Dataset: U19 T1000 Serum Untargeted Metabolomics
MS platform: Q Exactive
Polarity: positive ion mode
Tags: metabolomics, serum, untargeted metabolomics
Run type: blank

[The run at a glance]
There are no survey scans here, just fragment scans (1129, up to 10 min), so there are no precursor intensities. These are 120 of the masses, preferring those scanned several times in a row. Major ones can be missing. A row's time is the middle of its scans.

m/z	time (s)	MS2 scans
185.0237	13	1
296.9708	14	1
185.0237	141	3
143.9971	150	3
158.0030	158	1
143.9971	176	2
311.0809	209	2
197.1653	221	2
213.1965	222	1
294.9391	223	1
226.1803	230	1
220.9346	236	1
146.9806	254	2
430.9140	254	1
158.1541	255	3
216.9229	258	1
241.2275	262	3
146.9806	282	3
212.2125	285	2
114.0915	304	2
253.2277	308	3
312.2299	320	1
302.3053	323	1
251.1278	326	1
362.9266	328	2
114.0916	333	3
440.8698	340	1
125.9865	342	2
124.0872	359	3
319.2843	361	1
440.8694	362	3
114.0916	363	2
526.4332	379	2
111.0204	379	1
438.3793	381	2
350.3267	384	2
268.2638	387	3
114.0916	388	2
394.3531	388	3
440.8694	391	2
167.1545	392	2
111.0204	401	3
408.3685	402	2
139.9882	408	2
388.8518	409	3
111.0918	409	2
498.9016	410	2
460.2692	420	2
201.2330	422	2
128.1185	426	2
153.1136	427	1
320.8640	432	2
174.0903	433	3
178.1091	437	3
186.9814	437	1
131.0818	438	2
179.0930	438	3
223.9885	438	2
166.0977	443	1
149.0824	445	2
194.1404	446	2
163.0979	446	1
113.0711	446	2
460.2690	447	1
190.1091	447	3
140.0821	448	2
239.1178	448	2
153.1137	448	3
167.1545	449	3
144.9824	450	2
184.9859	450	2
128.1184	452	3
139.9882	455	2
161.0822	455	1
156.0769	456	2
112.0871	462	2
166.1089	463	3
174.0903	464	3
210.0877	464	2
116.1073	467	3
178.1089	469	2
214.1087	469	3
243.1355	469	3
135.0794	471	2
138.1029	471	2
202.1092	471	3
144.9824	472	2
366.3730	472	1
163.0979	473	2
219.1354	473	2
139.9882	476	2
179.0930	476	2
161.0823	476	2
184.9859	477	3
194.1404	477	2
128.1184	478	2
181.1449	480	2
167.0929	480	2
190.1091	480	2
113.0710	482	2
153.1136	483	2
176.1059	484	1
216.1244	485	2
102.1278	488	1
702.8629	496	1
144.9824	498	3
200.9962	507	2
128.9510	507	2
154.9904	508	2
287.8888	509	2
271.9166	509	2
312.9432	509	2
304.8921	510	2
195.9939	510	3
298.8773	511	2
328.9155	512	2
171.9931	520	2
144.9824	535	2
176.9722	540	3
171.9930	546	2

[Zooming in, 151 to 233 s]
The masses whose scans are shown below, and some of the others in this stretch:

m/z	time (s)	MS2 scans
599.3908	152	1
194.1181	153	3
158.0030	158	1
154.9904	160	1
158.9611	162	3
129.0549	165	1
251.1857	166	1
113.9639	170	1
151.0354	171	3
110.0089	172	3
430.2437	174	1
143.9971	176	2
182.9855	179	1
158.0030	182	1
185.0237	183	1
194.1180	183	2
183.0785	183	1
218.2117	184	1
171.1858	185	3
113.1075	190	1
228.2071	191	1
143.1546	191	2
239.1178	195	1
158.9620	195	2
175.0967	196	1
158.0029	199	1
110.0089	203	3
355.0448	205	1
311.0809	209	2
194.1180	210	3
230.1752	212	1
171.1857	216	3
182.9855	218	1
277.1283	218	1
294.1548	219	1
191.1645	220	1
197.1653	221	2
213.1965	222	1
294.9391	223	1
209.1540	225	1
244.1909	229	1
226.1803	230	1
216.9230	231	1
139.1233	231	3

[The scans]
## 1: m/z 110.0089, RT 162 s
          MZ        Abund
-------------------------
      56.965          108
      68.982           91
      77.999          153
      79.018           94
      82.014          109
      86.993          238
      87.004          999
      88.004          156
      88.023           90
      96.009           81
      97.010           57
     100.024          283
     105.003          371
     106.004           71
Reads as magnesium adduct ion (MgC3H4NO2+). (p = 0.94)

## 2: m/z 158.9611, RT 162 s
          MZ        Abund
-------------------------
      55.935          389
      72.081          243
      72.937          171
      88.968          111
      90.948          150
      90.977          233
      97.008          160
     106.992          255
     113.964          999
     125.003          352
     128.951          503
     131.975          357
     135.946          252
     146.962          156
Reads as inorganic or metal-containing ion. (p = 0.80)

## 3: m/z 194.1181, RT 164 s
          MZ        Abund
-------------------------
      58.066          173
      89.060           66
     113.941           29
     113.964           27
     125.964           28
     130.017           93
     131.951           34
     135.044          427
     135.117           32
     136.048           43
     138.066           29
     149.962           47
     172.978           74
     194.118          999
Ion formula probably C11H16NO2+. (p = 0.62).
Fragment ions: m/z 58.066 C3H8N+; m/z 135.044 C8H7O2+; m/z 135.117 C10H15+; m/z 194.118 C11H16NO2+ (precursor)
Possible structures (probability): (3-carboxyphenyl)methyl-trimethylazanium, C[N+](C)(C)Cc1cccc(C(=O)O)c1 as [M]+, p=34%; (4-carboxyphenyl)methyl-trimethylazanium, C[N+](C)(C)Cc1ccc(C(=O)O)cc1 as [M]+, p=12%; 1,3-Benzodioxolylbutanamine, CCC(N)Cc1ccc2c(c1)OCO2 as [M+H]+, p=5%; something else, p=49%

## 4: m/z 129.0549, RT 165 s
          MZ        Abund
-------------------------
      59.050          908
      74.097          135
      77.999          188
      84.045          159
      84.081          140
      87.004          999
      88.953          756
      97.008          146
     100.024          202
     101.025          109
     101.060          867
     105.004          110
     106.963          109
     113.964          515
Neutral losses: CO to 101.060. Small ions: 101.060 C5H9O2+, 84.045 C4H6NO+, 59.050 C3H7O+. Possible markers: 84.045 (glutamate or glutamine fragment).

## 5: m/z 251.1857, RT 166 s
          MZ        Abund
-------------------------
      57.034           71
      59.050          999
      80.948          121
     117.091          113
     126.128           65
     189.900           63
[M+H]+ of C12H26O5; best candidate, uncertain: Tetrapropylene glycol, CC(O)COC(C)COC(C)COC(C)CO. (p = 0.51). Class: Organooxygen compounds.
Fragment ions: m/z 57.034 C3H5O+; m/z 59.050 C3H7O+; m/z 117.091 C6H13O2+
Possible structures for C12H26O5 [M+H]+ (probability): Tetrapropylene glycol, CC(O)COC(C)COC(C)COC(C)CO, p=51%; CC(O)COC(C)COCC(C)OCC(C)O, p=6%; 1-[2-[2-(2-hydroxypropoxy)propoxy]propoxy]propan-2-ol, CC(O)COCC(C)OCC(C)OCC(C)O, p=5%; CC(O)COCC(C)OC(C)COCC(C)O, p=5%; 3-[3-[3-(3-hydroxypropoxy)propoxy]propoxy]propan-1-ol, OCCCOCCCOCCCOCCCO, p=5%; something else, p=28%

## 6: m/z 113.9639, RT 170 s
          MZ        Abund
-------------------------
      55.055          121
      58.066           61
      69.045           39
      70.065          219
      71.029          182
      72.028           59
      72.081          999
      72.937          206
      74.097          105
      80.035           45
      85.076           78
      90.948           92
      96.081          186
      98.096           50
No annotation.

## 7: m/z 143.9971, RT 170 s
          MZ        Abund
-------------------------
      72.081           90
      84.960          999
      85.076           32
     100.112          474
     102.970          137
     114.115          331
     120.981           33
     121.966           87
Unassigned.

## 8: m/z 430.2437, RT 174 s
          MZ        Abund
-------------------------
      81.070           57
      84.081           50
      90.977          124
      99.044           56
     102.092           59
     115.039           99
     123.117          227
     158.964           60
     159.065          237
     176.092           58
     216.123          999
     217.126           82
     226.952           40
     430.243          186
Likely COC(=O)CCC(=O)OCCN1C(C)(C)CC(OC(=O)CCC(=O)OC)CC1(C)C (C21H35NO8, [M+H]+). (p = 0.77). Class: Carboxylic acids and derivatives.
Fragment ions: m/z 81.070 C6H9+; m/z 84.081 C5H10N+ tetrahydropyridinium (piperidine type); m/z 99.044 C5H7O2+; m/z 102.092 C5H12NO+; m/z 115.039 C5H7O3+ from *C(=O)CCC(=O)OC; m/z 123.117 C9H15+; m/z 159.065 C7H11O4+ from *CCOC(=O)CCC(=O)OC; m/z 176.092 C7H14NO4+; m/z 216.123 C10H18NO4+; m/z 430.243 C21H36NO8+ (precursor)
Possible structures for C21H35NO8 [M+H]+ (probability): COC(=O)CCC(=O)OCCN1C(C)(C)CC(OC(=O)CCC(=O)OC)CC1(C)C, p=77%; something else, p=23%

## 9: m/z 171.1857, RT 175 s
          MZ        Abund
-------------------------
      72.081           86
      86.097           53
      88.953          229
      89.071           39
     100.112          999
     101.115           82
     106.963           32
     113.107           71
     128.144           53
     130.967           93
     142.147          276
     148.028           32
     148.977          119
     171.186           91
Likely formula C10H22N2 ([M+H]+, ion C10H23N2+). (p = 0.88).
Fragment ions: m/z 72.081 C4H10N+; m/z 86.097 C5H12N+; m/z 100.112 C6H14N+; m/z 113.107 C6H13N2+; m/z 128.144 C8H18N+; m/z 171.186 C10H23N2+ (precursor)
Possible structures for C10H22N2 [M+H]+ (probability): N,N,N',N'-tetraethylethene-1,2-diamine, CCN(C=CN(CC)CC)CC, p=17%; something else, p=83%

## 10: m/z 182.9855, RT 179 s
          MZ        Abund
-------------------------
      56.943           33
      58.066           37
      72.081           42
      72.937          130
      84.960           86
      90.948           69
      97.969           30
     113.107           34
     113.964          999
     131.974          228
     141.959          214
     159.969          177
Reads as inorganic or metal-containing ion. (p = 0.80)

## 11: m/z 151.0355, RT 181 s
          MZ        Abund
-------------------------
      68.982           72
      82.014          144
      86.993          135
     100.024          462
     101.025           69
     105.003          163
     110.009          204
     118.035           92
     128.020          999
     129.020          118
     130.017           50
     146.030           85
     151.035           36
Reads as magnesium adduct ion (MgC5H7N2O2+). (p = 0.79)

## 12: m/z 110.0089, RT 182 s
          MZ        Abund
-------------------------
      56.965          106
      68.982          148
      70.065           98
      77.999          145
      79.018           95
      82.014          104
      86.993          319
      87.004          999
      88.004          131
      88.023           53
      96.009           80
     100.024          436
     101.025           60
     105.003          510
Reads as magnesium adduct ion (MgC3H4NO2+). (p = 0.94)

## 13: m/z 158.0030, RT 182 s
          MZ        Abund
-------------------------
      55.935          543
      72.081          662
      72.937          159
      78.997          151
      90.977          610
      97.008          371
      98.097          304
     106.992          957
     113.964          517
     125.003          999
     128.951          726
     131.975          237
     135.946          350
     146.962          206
Unknown.

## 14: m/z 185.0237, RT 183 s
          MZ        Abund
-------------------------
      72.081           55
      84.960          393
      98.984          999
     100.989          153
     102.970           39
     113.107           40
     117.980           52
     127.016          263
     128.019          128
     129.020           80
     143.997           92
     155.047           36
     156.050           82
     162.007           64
Reads as inorganic or metal-containing ion. A better scan would help confirm this. (p = 0.78)

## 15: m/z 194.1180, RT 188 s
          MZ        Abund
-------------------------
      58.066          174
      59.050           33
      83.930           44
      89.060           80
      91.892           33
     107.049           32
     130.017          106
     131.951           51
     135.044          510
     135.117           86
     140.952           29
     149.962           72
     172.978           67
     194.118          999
Ion formula probably C11H16NO2+. (p = 0.62).
Fragment ions: m/z 58.066 C3H8N+; m/z 59.050 C3H7O+; m/z 107.049 C7H7O+; m/z 135.044 C8H7O2+; m/z 135.117 C10H15+; m/z 194.118 C11H16NO2+ (precursor)
Possible structures (probability): (3-carboxyphenyl)methyl-trimethylazanium, C[N+](C)(C)Cc1cccc(C(=O)O)c1 as [M]+, p=34%; (4-carboxyphenyl)methyl-trimethylazanium, C[N+](C)(C)Cc1ccc(C(=O)O)cc1 as [M]+, p=12%; 1,3-Benzodioxolylbutanamine, CCC(N)Cc1ccc2c(c1)OCO2 as [M+H]+, p=5%; something else, p=49%

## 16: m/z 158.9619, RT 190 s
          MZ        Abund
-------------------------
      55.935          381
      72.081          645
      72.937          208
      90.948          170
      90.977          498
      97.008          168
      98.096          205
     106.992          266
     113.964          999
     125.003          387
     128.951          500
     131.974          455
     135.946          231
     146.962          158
Reads as salt cluster ion. (p = 0.80)

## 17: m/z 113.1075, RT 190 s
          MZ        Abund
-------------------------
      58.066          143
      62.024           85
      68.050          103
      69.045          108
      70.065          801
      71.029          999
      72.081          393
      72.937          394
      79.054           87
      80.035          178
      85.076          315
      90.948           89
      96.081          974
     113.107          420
Composition C6H13N2+; not identified further. (p = 1.00).
Fragment ions: m/z 58.066 C3H8N+; m/z 68.050 C4H6N+; m/z 69.045 C3H5N2+; m/z 70.065 C4H8N+; m/z 72.081 C4H10N+; m/z 85.076 C4H9N2+; m/z 96.081 C6H10N+; m/z 113.107 C6H13N2+ (precursor)

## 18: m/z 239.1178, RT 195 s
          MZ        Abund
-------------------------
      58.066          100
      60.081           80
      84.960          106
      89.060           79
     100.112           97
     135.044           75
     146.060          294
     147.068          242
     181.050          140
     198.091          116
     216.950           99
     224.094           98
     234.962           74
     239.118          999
Ion formula probably C15H15N2O+. A better scan would help confirm this. (p = 0.88).
Fragment ions: m/z 58.066 C3H8N+; m/z 146.060 C9H8NO+; m/z 147.068 C9H9NO+•; m/z 198.091 C13H12NO+; m/z 224.094 C14H12N2O+•; m/z 239.118 C15H15N2O+ (precursor)

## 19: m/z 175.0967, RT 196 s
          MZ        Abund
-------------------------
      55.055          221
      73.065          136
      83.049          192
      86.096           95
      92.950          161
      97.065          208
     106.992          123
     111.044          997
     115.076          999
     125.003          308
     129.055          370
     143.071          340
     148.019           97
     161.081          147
Likely Dimethyl adipate, COC(=O)CCCCC(=O)OC (C8H14O4, [M+H]+). (p = 0.76). Class: Fatty Acyls.
Fragment ions: m/z 55.055 C4H7+; m/z 73.065 C4H9O+; m/z 83.049 C5H7O+; m/z 97.065 C6H9O+; m/z 111.044 C6H7O2+; m/z 115.076 C6H11O2+ from *CCCCC(=O)OC; m/z 129.055 C6H9O3+; m/z 143.071 C7H11O3+; m/z 161.081 C7H13O4+
Possible structures for C8H14O4 [M+H]+ (probability): Dimethyl adipate, COC(=O)CCCCC(=O)OC, p=76%; something else, p=24%

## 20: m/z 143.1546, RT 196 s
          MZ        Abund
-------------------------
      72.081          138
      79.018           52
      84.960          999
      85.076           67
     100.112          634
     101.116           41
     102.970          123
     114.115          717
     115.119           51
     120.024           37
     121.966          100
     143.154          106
Likely formula C8H18N2 ([M+H]+, ion C8H19N2+). (p = 0.75).
Fragment ions: m/z 72.081 C4H10N+; m/z 85.076 C4H9N2+; m/z 100.112 C6H14N+; m/z 143.154 C8H19N2+ (precursor)

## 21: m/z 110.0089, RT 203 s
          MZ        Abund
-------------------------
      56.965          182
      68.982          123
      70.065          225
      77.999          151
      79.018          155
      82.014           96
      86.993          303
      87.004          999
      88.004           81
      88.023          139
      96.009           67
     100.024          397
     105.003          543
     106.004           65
Reads as magnesium adduct ion (MgC3H4NO2+). (p = 0.94)

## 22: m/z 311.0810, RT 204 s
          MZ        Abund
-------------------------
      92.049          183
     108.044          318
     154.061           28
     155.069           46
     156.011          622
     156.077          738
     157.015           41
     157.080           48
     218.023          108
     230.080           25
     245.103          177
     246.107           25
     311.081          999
[M+H]+, C12H14N4O4S, COc1cc(NS(=O)(=O)c2ccc(N)cc2)nc(OC)n1, Sulfadimethoxine [level 2] Alternative with the same formula: Sulfadoxine (COc1ncnc(NS(=O)(=O)c2ccc(N)cc2)c1OC). Belongs to Benzenoids > Benzene and substituted derivatives.
Fragment ions: m/z 92.049 C6H6N+; m/z 108.044 C6H6NO+; m/z 154.061 C6H8N3O2+; m/z 156.011 C6H6NO2S+; m/z 156.077 C6H10N3O2+; m/z 218.023 C6H8N3O4S+; m/z 245.103 C12H13N4O2+; m/z 311.081 C12H15N4O4S+ (precursor)

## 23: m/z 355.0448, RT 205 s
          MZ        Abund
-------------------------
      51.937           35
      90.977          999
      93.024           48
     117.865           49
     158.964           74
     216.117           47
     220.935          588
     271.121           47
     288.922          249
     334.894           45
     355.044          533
Comes out with scan 22, and together they fit one molecule, C12H14N4O4S, as [M+H]+ there and [M+2Na-H]+ here. Going by this scan only: Reads as inorganic or metal-containing ion. (p = 0.80)

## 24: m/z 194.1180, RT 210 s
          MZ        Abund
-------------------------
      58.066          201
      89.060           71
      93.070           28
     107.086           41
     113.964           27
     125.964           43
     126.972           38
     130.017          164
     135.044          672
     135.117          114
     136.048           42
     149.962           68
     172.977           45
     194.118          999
Ion formula probably C11H16NO2+. (p = 0.62).
Fragment ions: m/z 58.066 C3H8N+; m/z 93.070 C7H9+; m/z 107.086 C8H11+; m/z 135.044 C8H7O2+; m/z 135.117 C10H15+; m/z 194.118 C11H16NO2+ (precursor)
Possible structures (probability): (3-carboxyphenyl)methyl-trimethylazanium, C[N+](C)(C)Cc1cccc(C(=O)O)c1 as [M]+, p=34%; (4-carboxyphenyl)methyl-trimethylazanium, C[N+](C)(C)Cc1ccc(C(=O)O)cc1 as [M]+, p=12%; 1,3-Benzodioxolylbutanamine, CCC(N)Cc1ccc2c(c1)OCO2 as [M+H]+, p=5%; something else, p=49%

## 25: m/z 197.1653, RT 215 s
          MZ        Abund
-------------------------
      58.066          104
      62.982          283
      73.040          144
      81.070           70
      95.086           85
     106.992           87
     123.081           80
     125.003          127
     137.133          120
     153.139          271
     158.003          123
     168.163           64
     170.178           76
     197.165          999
Ion formula probably C11H21N2O+. A better scan would help confirm this. (p = 0.69).
Fragment ions: m/z 58.066 C3H8N+; m/z 73.040 C2H5N2O+; m/z 81.070 C6H9+; m/z 95.086 C7H11+; m/z 123.081 C8H11O+; m/z 137.133 C10H17+; m/z 153.139 C9H17N2+; m/z 197.165 C11H21N2O+ (precursor)

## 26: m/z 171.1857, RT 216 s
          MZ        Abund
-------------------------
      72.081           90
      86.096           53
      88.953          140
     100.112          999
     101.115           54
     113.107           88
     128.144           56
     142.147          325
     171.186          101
Likely formula C10H22N2 ([M+H]+, ion C10H23N2+). (p = 0.89).
Fragment ions: m/z 72.081 C4H10N+; m/z 86.096 C5H12N+; m/z 100.112 C6H14N+; m/z 113.107 C6H13N2+; m/z 128.144 C8H18N+; m/z 171.186 C10H23N2+ (precursor)
Possible structures for C10H22N2 [M+H]+ (probability): N,N,N',N'-tetraethylethene-1,2-diamine, CCN(C=CN(CC)CC)CC, p=17%; something else, p=83%

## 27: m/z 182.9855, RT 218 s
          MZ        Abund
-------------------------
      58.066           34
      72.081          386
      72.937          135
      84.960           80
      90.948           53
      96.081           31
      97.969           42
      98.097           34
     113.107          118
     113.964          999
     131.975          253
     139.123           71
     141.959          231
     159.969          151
Reads as iron adduct ion (FeC5H7N2O2+). (p = 0.82)

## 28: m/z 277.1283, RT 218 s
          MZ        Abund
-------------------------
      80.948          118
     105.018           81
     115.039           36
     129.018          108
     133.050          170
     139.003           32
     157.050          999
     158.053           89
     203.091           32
Neutral formula C12H20O7 ([M+H]+); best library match Triethyl citrate, SMILES CCOC(=O)CC(O)(CC(=O)OCC)C(=O)OCC.
Fragment ions: m/z 105.018 C3H5O4+; m/z 115.039 C5H7O3+; m/z 129.018 C5H5O4+; m/z 133.050 C5H9O4+; m/z 157.050 C7H9O4+; m/z 203.091 C9H15O5+

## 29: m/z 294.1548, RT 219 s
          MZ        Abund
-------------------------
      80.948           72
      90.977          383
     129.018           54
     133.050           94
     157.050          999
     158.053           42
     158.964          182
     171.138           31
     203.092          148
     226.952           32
Appears at about the same time as scan 28, and together they fit one molecule, C12H20O7, as [M+H]+ there and [M+NH4]+ here. Likely Triethyl citrate, CCOC(=O)CC(O)(CC(=O)OCC)C(=O)OCC (C12H20O7, [M+NH4]+). (p = 0.89). Class: Carboxylic acids and derivatives.
Fragment ions: m/z 129.018 C5H5O4+; m/z 133.050 C5H9O4+; m/z 157.050 C7H9O4+; m/z 203.092 C9H15O5+
Possible structures for C12H20O7 [M+NH4]+ (probability): Triethyl citrate, CCOC(=O)CC(O)(CC(=O)OCC)C(=O)OCC, p=89%; something else, p=11%

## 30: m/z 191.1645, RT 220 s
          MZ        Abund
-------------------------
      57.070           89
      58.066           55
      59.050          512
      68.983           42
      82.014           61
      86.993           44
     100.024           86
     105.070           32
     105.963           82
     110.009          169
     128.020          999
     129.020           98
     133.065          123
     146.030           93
Likely formula C10H22O3 ([M+H]+, ion C10H23O3+). Some main peaks are unassigned, so the spectrum may be mixed.

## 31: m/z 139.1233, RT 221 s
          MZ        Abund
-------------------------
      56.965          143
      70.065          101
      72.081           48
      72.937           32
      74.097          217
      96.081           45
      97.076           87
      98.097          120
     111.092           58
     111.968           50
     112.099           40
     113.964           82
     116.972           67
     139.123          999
Ion formula probably C8H15N2+. The call may need more than this one scan. (p = 0.73).
Fragment ions: m/z 70.065 C4H8N+; m/z 72.081 C4H10N+; m/z 74.097 C4H12N+; m/z 96.081 C6H10N+; m/z 97.076 C5H9N2+; m/z 98.097 C6H12N+; m/z 111.092 C6H11N2+; m/z 139.123 C8H15N2+ (precursor)

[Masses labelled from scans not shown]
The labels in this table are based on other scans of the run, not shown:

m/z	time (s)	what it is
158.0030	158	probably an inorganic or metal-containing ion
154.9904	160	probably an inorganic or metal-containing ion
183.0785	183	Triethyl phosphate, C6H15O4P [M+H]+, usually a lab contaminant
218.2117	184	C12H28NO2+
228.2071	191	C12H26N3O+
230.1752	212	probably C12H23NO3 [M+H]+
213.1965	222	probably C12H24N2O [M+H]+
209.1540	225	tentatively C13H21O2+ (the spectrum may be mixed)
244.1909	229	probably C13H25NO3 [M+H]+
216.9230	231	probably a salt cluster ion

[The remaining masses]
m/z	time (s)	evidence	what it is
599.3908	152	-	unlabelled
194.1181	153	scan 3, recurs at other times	tentatively C11H16NO2+ (perhaps background, or a peak's tail)
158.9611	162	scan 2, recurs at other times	probably an inorganic or metal-containing ion (perhaps background, or a peak's tail)
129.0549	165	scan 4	unlabelled
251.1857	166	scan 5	tentatively Tetrapropylene glycol, C12H26O5 [M+H]+, usually a lab contaminant
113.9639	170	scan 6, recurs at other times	unlabelled (perhaps background, or a peak's tail)
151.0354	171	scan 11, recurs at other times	probably a magnesium adduct ion (perhaps background, or a peak's tail)
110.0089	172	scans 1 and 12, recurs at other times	probably a magnesium adduct ion (perhaps background, or a peak's tail)
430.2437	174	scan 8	likely COC(=O)CCC(=O)OCCN1C(C)(C)CC(OC(=O)CCC(=O)OC)CC1(C)C, C21H35NO8 [M+H]+, usually a lab contaminant
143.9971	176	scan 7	unlabelled
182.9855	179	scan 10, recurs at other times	probably an inorganic or metal-containing ion (perhaps background, or a peak's tail)
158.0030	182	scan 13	unlabelled
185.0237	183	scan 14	probably an inorganic or metal-containing ion
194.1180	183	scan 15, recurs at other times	tentatively C11H16NO2+ (perhaps background, or a peak's tail)
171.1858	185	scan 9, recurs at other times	probably C10H22N2 [M+H]+ (perhaps background, or a peak's tail)
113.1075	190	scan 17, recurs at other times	C6H13N2+ (perhaps background, or a peak's tail)
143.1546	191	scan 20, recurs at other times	probably C8H18N2 [M+H]+ (perhaps background, or a peak's tail)
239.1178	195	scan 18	tentatively C15H15N2O+
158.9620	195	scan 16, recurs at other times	probably a salt cluster ion (perhaps background, or a peak's tail)
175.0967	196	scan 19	likely Dimethyl adipate, C8H14O4 [M+H]+, usually a lab contaminant
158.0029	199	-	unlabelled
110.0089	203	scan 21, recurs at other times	probably a magnesium adduct ion (perhaps background, or a peak's tail)
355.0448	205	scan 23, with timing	probably [M+2Na-H]+ of the molecule that gives 311.0809 (putatively Sulfadimethoxine or an isomer), often an added standard
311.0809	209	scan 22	putatively Sulfadimethoxine or an isomer, C12H14N4O4S [M+H]+, often an added standard
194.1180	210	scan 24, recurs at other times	tentatively C11H16NO2+ (perhaps background, or a peak's tail)
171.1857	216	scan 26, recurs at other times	probably C10H22N2 [M+H]+ (perhaps background, or a peak's tail)
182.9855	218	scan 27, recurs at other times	probably an iron adduct ion (perhaps background, or a peak's tail)
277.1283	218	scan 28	putatively Triethyl citrate, C12H20O7 [M+H]+, usually a lab contaminant
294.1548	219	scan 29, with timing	probably [M+NH4]+ of the molecule that gives 277.1283 (putatively Triethyl citrate), usually a lab contaminant
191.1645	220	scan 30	probably C10H22O3 [M+H]+ (the spectrum may be mixed)
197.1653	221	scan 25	tentatively C11H21N2O+
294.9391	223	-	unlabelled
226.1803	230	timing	probably [M+H-H2O]+ of the molecule that gives 244.1909 (C13H25NO3)
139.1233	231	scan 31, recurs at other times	tentatively C8H15N2+ (perhaps background, or a peak's tail)

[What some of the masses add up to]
- At 209 s, 2 masses probably come from one molecule, putatively Sulfadimethoxine or an isomer (C12H14N4O4S), often an added standard: 311.0809 [M+H]+ and 355.0448 [M+2Na-H]+.
- At 218 s, 2 masses probably come from one molecule, putatively Triethyl citrate (C12H20O7), usually a lab contaminant: 277.1283 [M+H]+ and 294.1548 [M+NH4]+.
- At 229 s, 2 masses probably come from one molecule, C13H25NO3: 244.1909 [M+H]+ and 226.1803 [M+H-H2O]+.